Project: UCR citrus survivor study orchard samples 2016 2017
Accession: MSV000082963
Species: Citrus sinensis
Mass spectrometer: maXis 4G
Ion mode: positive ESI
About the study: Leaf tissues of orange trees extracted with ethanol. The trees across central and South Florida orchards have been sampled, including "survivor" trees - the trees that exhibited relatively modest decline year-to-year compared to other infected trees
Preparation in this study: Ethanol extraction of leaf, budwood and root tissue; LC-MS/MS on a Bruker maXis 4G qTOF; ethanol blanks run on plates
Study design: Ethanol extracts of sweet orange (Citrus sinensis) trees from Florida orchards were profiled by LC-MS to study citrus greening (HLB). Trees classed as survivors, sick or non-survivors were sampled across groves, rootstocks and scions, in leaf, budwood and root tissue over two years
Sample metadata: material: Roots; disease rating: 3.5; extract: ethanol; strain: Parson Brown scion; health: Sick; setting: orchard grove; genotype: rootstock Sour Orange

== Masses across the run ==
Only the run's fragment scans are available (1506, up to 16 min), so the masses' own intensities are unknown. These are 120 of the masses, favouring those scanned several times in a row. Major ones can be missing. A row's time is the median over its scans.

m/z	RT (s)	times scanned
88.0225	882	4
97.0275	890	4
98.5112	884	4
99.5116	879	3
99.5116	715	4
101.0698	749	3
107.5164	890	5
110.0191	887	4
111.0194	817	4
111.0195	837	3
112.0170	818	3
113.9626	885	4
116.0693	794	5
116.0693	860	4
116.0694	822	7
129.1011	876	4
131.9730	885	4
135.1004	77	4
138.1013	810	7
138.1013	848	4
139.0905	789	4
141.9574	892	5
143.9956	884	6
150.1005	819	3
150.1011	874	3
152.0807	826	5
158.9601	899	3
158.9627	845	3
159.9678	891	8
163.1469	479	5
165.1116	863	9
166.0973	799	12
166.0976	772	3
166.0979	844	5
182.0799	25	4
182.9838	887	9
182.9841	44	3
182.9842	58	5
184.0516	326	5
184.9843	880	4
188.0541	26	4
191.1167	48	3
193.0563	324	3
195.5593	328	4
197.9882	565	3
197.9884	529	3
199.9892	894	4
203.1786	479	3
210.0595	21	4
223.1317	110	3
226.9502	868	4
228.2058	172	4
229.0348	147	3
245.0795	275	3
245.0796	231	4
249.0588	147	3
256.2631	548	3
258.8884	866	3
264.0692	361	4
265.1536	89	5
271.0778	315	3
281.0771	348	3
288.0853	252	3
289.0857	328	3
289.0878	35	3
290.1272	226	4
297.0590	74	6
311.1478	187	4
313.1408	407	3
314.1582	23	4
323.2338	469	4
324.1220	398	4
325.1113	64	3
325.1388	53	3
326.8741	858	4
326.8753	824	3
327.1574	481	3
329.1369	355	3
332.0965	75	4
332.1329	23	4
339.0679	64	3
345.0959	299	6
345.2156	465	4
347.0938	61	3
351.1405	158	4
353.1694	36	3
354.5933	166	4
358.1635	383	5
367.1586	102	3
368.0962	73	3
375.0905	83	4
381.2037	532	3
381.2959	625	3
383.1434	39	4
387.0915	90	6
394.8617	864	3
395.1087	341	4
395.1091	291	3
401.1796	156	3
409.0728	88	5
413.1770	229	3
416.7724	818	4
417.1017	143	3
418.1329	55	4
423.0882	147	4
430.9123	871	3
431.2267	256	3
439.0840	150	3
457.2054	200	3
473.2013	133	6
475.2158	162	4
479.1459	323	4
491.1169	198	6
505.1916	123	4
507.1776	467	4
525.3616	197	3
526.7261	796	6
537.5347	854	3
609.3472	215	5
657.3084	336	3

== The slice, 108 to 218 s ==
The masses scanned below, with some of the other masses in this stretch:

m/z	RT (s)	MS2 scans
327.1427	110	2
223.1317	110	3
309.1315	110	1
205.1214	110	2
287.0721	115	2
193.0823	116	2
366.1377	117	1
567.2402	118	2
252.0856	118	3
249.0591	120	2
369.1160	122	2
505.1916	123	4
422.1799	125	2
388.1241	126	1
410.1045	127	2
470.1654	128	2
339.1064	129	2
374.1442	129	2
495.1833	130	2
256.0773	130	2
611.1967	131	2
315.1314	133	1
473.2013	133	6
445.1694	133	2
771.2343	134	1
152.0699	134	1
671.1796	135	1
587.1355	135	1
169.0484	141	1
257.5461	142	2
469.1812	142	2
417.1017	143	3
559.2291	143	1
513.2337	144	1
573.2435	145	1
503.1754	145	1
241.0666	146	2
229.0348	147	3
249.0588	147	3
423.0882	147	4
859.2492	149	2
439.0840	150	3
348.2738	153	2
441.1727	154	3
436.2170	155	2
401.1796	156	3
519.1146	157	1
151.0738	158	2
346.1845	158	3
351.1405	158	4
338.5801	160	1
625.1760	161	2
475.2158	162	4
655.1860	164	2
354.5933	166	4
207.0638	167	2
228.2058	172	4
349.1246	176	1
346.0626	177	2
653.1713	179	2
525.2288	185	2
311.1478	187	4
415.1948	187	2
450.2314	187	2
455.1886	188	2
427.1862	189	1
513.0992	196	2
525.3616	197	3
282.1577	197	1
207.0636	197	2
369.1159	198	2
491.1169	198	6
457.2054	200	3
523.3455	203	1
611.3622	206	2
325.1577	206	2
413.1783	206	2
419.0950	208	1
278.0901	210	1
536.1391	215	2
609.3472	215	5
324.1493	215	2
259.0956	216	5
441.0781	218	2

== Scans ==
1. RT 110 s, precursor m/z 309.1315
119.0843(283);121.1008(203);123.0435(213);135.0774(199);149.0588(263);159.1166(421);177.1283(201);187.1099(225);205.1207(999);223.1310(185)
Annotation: Composition C16H21O6+; not identified further. A better scan would help confirm this. (p = 0.90).
Annotated peaks: 223.1310 C13H19O3+ (C3H2O3 lost) | 205.1207 C13H17O2+ | 187.1099 C13H15O+ | 159.1166 C12H15+ | 149.0588 C9H9O2+ | 123.0435 C7H7O2+ | 121.1008 C9H13+ | 119.0843 C9H11+

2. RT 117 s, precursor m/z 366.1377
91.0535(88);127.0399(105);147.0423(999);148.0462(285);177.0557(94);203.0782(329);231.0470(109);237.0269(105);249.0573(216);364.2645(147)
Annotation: Tentative composition C14H24NO10+. A better scan would help confirm this. (p = 0.76).
Annotated peaks: 249.0573 C9H13O8+ | 231.0470 C9H11O7+ | 147.0423 C9H7O2+ | 91.0535 C7H7+

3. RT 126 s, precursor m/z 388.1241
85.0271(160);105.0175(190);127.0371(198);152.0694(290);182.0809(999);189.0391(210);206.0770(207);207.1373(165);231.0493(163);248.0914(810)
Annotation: Likely formula C16H21NO10 ([M+H]+, ion C16H22NO10+). (p = 0.78).
Annotated peaks: 248.0914 C13H14NO4+ | 231.0493 C9H11O7+ | 207.1373 C13H19O2+ | 189.0391 C7H9O6+ | 182.0809 C9H12NO3+ | 152.0694 C8H10NO2+ | 127.0371 C6H7O3+ | 105.0175 C3H5O4+ | 85.0271 C4H5O2+

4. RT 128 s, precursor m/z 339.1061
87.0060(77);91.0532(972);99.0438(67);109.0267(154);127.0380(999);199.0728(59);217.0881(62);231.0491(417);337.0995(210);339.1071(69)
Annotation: Composition C16H19O8+; not identified further. (p = 0.95).
Annotated peaks: 339.1071 C16H19O8+ (precursor) | 231.0491 C9H11O7+ | 199.0728 C13H11O2+ | 127.0380 C6H7O3+ | 109.0267 C6H5O2+ | 99.0438 C5H7O2+ | 91.0532 C7H7+ | 87.0060 C3H3O3+

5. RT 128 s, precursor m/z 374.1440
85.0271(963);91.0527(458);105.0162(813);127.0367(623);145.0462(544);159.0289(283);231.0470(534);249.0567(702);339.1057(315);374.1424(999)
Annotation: Composition C16H24NO9+; not identified further. (p = 0.96).
Annotated peaks: 374.1424 C16H24NO9+ (precursor) | 339.1057 C16H19O8+ (H2O + NH3 lost) | 249.0567 C9H13O8+ | 231.0470 C9H11O7+ | 127.0367 C6H7O3+ | 105.0162 C3H5O4+ | 91.0527 C7H7+ | 85.0271 C4H5O2+

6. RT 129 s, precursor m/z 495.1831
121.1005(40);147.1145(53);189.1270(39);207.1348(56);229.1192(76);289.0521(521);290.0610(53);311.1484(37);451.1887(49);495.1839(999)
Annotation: Tentative composition C22H32NaO11+. (p = 0.57).
Annotated peaks: 495.1839 C22H32NaO11+ (precursor) | 451.1887 C21H32NaO9+ (CO2 lost) | 311.1484 C16H23O6+ | 189.1270 C13H17O+ | 121.1005 C9H13+

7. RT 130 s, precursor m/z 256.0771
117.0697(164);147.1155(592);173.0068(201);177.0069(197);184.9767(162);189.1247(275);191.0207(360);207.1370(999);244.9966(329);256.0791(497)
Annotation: By mass alone: 117.0697 C9H9+.

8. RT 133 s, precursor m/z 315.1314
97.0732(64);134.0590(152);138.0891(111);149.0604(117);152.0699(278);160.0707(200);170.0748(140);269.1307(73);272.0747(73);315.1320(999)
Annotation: Tentative composition C17H19N2O4+. A better scan would help confirm this.

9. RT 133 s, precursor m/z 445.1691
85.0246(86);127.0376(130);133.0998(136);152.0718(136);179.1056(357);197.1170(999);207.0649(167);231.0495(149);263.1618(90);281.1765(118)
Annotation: Tentative composition C20H29O11+. (p = 0.81).
Annotated peaks: 263.1618 C16H23O3+ | 231.0495 C9H11O7+ | 207.0649 C11H11O4+ | 197.1170 C11H17O3+ | 179.1056 C11H15O2+ | 133.0998 C10H13+ | 127.0376 C6H7O3+

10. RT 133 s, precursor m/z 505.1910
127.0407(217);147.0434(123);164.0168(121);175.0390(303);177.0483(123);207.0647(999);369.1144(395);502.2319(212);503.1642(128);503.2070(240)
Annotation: Tentative composition C22H33O13+. (p = 0.82).
Possible structures for C22H32O13 [M+H]+ (probability): 0.14 COc1cc(C=CC(=O)OCC2OC(OCC(O)C(C)(O)CO)C(O)C(O)C2O)cc(OC)c1O | 0.12 COc1cc(C=CC(=O)OCC2OC(OCC(C)(O)C(O)CO)C(O)C(O)C2O)cc(OC)c1O | 0.74 not listed
Annotated peaks: 369.1144 C17H21O9+ | 207.0647 C11H11O4+ | 175.0390 C10H7O3+ | 147.0434 C9H7O2+

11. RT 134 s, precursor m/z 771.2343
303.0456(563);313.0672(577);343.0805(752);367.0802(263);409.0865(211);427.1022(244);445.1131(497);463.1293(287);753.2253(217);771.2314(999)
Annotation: Likely formula C34H42O20 ([M+H]+, ion C34H43O20+). (p = 0.98).
Annotated peaks: 771.2314 C34H43O20+ (precursor) | 463.1293 C15H27O16+ | 409.0865 C22H17O8+ | 367.0802 C20H15O7+ | 343.0805 C18H15O7+ | 313.0672 C17H13O6+ | 303.0456 C15H11O7+

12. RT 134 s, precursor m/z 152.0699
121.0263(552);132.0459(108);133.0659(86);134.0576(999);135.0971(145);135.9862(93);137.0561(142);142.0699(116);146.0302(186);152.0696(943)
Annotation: Likely formula C8H9NO2 ([M+H]+, ion C8H10NO2+). A better scan would help confirm this. (p = 0.92).
Possible structures for C8H9NO2 [M+H]+ (probability): 0.14 N-Methylanthranilic Acid, CNc1ccccc1C(=O)O | 0.06 2-Amino-3-methylbenzoic acid, Cc1cccc(C(=O)O)c1N | 0.80 not listed
Annotated peaks: 152.0696 C8H10NO2+ (precursor) | 134.0576 C8H8NO+ (H2O lost) | 121.0263 C7H5O2+ (CH5N lost)

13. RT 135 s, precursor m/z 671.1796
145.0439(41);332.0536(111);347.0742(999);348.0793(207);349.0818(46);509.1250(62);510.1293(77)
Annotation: Likely formula C29H34O18 ([M+H]+, ion C29H35O18+). (p = 0.94). Likely class: Flavonoids.
Possible structures for C29H34O18 [M+H]+ (probability): 0.08 COc1cc(-c2oc3cc(O)c(OC)c(O)c3c(=O)c2OC2OC(COC3OC(CO)C(O)C(O)C3O)C(O)C(O)C2O)ccc1O | 0.03 Limocitrin 3-O-sophoroside, COc1cc(-c2oc3c(OC)c(O)cc(O)c3c(=O)c2OC2OC(CO)C(O)C(O)C2OC2OC(CO)C(O)C(O)C2O)ccc1O | 0.03 COc1cc(-c2oc3c(OC)c(O)cc(O)c3c(=O)c2OC2OC(COC3OC(CO)C(O)C(O)C3O)C(O)C(O)C2O)ccc1O (in silico) | 0.86 not listed
Annotated peaks: 509.1250 C23H25O13+ | 347.0742 C17H15O8+

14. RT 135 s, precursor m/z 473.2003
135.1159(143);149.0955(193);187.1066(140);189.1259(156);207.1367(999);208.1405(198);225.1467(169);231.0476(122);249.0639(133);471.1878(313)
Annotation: Tentative composition C22H33O11+. (p = 0.83).
Annotated peaks: 231.0476 C9H11O7+ | 225.1467 C13H21O3+ | 207.1367 C13H19O2+ | 189.1259 C13H17O+ | 149.0955 C10H13O+ | 135.1159 C10H15+

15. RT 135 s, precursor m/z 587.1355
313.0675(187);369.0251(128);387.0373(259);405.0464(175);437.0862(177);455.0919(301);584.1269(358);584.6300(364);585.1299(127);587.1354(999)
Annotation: Likely formula C26H28O14 ([M+Na]+, ion C26H28NaO14+).

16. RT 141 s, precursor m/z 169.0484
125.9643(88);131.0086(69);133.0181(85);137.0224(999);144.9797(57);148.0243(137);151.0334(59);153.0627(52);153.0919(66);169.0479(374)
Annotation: Tentative composition C8H9O4+. Possibly formed in the source. (p = 0.76).
Annotated peaks: 169.0479 C8H9O4+ (precursor) | 137.0224 C7H5O3+ (CH4O lost)

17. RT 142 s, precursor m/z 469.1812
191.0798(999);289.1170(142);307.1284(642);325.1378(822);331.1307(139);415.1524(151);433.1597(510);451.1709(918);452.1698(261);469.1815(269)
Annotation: Neutral losses: C6H10O5 to 307.1284, C6H12O6 to 289.1170. Formula candidates: C21H29N2O10+ 0.48.

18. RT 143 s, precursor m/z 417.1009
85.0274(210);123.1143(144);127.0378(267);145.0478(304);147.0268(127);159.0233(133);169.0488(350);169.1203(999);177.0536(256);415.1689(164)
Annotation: Tentative composition C17H21O12+. A better scan would help confirm this. (p = 0.82).
Annotated peaks: 177.0536 C10H9O3+ | 169.1203 C10H17O2+ | 169.0488 C8H9O4+ | 147.0268 C5H7O5+ | 145.0478 C6H9O4+ | 127.0378 C6H7O3+ | 85.0274 C4H5O2+

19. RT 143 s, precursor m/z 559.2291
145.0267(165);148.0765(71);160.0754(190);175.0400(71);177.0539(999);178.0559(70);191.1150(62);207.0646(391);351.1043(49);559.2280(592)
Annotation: Tentative composition C28H35N2O10+. (p = 0.54).
Annotated peaks: 559.2280 C28H35N2O10+ (precursor) | 351.1043 C17H19O8+ | 207.0646 C11H11O4+ | 191.1150 C11H15N2O+ | 177.0539 C10H9O3+ | 160.0754 C10H10NO+ | 145.0267 C9H5O2+

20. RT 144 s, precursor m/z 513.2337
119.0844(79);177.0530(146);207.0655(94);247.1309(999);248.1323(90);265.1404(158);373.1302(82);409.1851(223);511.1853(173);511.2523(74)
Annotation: Tentative composition C25H37O11+. A better scan would help confirm this. (p = 0.74).
Annotated peaks: 409.1851 C21H29O8+ | 265.1404 C15H21O4+ | 247.1309 C15H19O3+ | 177.0530 C10H9O3+ | 119.0844 C9H11+

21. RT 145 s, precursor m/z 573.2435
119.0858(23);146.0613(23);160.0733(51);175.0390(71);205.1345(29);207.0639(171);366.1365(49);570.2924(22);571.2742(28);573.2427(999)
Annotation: Tentative composition C29H37N2O10+. A better scan would help confirm this. (p = 0.73).
Annotated peaks: 573.2427 C29H37N2O10+ (precursor) | 366.1365 C14H24NO10+ | 207.0639 C11H11O4+ | 175.0390 C10H7O3+ | 160.0733 C10H10NO+ | 119.0858 C9H11+

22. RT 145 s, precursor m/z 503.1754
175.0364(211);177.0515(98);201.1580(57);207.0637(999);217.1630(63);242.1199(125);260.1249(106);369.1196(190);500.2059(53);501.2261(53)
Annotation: Tentative composition C22H31O13+. (p = 0.82).
Annotated peaks: 207.0637 C11H11O4+ | 175.0364 C10H7O3+

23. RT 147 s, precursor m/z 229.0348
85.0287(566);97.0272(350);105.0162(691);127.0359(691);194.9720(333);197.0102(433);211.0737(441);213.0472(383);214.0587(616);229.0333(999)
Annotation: By mass alone: 105.0162 C3H5O4+, 85.0287 C4H5O2+.

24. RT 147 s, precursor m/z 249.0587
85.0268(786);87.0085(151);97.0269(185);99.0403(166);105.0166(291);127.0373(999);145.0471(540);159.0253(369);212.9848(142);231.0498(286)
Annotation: Tentative composition C9H13O8+. A better scan would help confirm this. (p = 0.84).
Annotated peaks: 231.0498 C9H11O7+ (H2O lost) | 145.0471 C6H9O4+ | 127.0373 C6H7O3+ | 105.0166 C3H5O4+ | 97.0269 C5H5O2+ | 85.0268 C4H5O2+

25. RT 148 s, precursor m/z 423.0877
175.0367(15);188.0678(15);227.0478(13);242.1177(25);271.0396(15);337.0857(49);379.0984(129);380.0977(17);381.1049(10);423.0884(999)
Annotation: Likely formula C17H20O11 ([M+Na]+, ion C17H20NaO11+). (p = 0.98).
Annotated peaks: 423.0884 C17H20NaO11+ (precursor) | 379.0984 C16H20NaO9+ (CO2 lost) | 337.0857 C14H18NaO8+ (C3H2O3 lost) | 271.0396 C9H12NaO8+

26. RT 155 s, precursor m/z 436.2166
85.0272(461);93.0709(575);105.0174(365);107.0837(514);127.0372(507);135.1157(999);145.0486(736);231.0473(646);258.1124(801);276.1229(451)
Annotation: Composition C19H34NO10+; not identified further. (p = 0.96).
Annotated peaks: 231.0473 C9H11O7+ | 145.0486 C6H9O4+ | 135.1157 C10H15+ | 127.0372 C6H7O3+ | 107.0837 C8H11+ | 105.0174 C3H5O4+ | 85.0272 C4H5O2+

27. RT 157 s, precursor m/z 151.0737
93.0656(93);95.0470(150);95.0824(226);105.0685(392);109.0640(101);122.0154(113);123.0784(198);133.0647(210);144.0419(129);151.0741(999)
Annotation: Neutral losses: CO to 123.0784, CH2O2 to 105.0685.

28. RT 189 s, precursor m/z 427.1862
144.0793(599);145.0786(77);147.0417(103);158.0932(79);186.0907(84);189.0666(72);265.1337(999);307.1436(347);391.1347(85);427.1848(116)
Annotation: Likely formula C23H26N2O6 ([M+H]+, ion C23H27N2O6+). (p = 0.89).
Possible structures for C23H26N2O6 [M+H]+ (probability): 0.23 O=C(NCCc1cn(C2OC(CO)C(O)C(O)C2O)c2ccccc12)c1ccccc1 (in silico) | 0.77 not listed
Annotated peaks: 427.1848 C23H27N2O6+ (precursor) | 307.1436 C19H19N2O2+ | 265.1337 C17H17N2O+ | 189.0666 C15H9+ | 186.0907 C12H12NO+ | 147.0417 C9H7O2+ | 144.0793 C10H10N+

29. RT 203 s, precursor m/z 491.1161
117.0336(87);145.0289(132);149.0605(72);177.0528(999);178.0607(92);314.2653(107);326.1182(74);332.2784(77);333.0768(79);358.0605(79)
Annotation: Composition C23H23O12+; not identified further. A better scan would help confirm this. (p = 0.91).
Annotated peaks: 333.0768 C13H17O10+ | 177.0528 C10H9O3+ | 117.0336 C8H5O+

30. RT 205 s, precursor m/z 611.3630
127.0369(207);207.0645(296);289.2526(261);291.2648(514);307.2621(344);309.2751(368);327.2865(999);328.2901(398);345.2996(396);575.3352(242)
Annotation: Neutral losses: 2 H2O to 575.3352.

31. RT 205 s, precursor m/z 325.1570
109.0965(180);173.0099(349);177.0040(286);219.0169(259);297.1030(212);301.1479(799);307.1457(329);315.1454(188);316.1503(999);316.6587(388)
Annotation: Neutral losses: H2O to 307.1457.

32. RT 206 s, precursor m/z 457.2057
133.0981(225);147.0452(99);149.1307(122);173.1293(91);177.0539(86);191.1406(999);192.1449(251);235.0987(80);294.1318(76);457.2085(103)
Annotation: Tentative composition C22H33O10+. A better scan would help confirm this. (p = 0.80).
Annotated peaks: 191.1406 C13H19O+ | 177.0539 C10H9O3+ | 149.1307 C11H17+

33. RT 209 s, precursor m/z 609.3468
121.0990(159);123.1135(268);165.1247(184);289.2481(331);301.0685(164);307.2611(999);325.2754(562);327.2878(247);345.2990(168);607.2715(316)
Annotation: No annotation.

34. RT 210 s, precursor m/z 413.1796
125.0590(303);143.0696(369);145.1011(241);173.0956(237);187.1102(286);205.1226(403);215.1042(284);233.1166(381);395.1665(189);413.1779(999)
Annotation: Composition C20H29O9+; not identified further. A better scan would help confirm this. (p = 0.98).
Annotated peaks: 413.1779 C20H29O9+ (precursor) | 395.1665 C20H27O8+ (H2O lost) | 233.1166 C14H17O3+ | 215.1042 C14H15O2+ | 187.1102 C13H15O+ | 173.0956 C12H13O+ | 145.1011 C11H13+ | 143.0696 C7H11O3+ | 125.0590 C7H9O2+

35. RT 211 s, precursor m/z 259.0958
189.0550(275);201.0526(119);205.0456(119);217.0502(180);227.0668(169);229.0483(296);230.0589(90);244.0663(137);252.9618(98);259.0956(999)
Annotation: Composition C15H15O4+; not identified further.

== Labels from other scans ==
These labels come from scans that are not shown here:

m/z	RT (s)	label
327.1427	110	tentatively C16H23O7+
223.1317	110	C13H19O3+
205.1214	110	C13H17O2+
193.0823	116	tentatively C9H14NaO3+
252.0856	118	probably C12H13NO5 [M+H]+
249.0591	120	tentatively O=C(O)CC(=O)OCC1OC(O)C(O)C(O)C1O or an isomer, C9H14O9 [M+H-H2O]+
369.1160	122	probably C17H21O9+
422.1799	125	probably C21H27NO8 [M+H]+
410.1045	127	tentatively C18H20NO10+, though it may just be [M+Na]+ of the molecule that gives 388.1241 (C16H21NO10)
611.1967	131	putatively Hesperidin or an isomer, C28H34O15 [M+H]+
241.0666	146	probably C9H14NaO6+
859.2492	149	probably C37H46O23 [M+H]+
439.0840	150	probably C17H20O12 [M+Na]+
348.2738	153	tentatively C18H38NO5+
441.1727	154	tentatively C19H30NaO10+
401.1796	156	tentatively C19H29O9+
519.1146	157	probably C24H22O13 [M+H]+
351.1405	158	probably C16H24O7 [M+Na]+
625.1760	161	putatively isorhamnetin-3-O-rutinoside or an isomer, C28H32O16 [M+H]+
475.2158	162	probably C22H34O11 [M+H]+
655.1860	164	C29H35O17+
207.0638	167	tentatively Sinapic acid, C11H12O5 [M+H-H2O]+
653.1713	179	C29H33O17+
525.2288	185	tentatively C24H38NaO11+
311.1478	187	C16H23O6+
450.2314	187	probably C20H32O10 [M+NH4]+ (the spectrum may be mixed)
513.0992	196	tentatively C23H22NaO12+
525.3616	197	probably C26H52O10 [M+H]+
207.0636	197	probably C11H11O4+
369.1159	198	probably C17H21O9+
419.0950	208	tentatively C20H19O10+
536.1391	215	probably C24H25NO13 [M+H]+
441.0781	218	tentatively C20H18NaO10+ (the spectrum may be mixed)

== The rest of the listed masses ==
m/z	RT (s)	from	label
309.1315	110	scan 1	probably C16H21O6+
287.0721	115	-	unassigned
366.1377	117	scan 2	tentatively C14H24NO10+
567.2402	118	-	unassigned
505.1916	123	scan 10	tentatively C22H33O13+
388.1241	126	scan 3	probably C16H21NO10 [M+H]+
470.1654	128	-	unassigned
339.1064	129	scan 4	C16H19O8+
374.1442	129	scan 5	C16H24NO9+
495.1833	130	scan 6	tentatively C22H32NaO11+
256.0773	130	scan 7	unassigned
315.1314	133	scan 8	tentatively C17H19N2O4+
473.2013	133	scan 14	tentatively C22H33O11+
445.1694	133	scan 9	tentatively C20H29O11+
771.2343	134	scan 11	probably C34H42O20 [M+H]+
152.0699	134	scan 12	probably C8H9NO2 [M+H]+
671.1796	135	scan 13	probably C29H34O18 [M+H]+
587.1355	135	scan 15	probably C26H28O14 [M+Na]+
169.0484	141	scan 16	tentatively C8H9O4+
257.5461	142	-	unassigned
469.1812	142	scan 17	unassigned
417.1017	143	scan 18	tentatively C17H21O12+
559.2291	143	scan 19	tentatively C28H35N2O10+
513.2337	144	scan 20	tentatively C25H37O11+
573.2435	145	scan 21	tentatively C29H37N2O10+
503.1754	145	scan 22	tentatively C22H31O13+
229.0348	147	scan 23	unassigned
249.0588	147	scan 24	tentatively C9H13O8+
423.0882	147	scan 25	probably C17H20O11 [M+Na]+
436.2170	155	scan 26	C19H34NO10+
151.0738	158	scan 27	unassigned
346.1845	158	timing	probably [M+NH4]+ of the molecule that gives 351.1405 (C16H24O7)
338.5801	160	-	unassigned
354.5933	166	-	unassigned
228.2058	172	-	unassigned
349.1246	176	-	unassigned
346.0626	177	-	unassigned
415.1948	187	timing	probably [M+H-H2O]+ of the molecule that gives 450.2314 (C20H32O10)
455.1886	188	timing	probably [M+Na]+ of the molecule that gives 450.2314 (C20H32O10)
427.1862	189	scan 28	probably C23H26N2O6 [M+H]+
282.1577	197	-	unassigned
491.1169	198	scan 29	probably C23H23O12+
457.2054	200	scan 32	tentatively C22H33O10+
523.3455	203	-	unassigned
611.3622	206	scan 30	unassigned
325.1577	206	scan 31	unassigned
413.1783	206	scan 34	probably C20H29O9+
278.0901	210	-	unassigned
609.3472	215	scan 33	unassigned
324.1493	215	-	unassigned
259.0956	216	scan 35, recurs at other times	probably C15H15O4+ (perhaps background, or a peak's tail)

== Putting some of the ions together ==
- At 158 s, 2 masses probably come from one molecule, C16H24O7: 351.1405 [M+Na]+ and 346.1845 [M+NH4]+.
- At 187 s, 3 masses probably come from one molecule, C20H32O10: 450.2314 [M+NH4]+, 455.1886 [M+Na]+ and 415.1948 [M+H-H2O]+.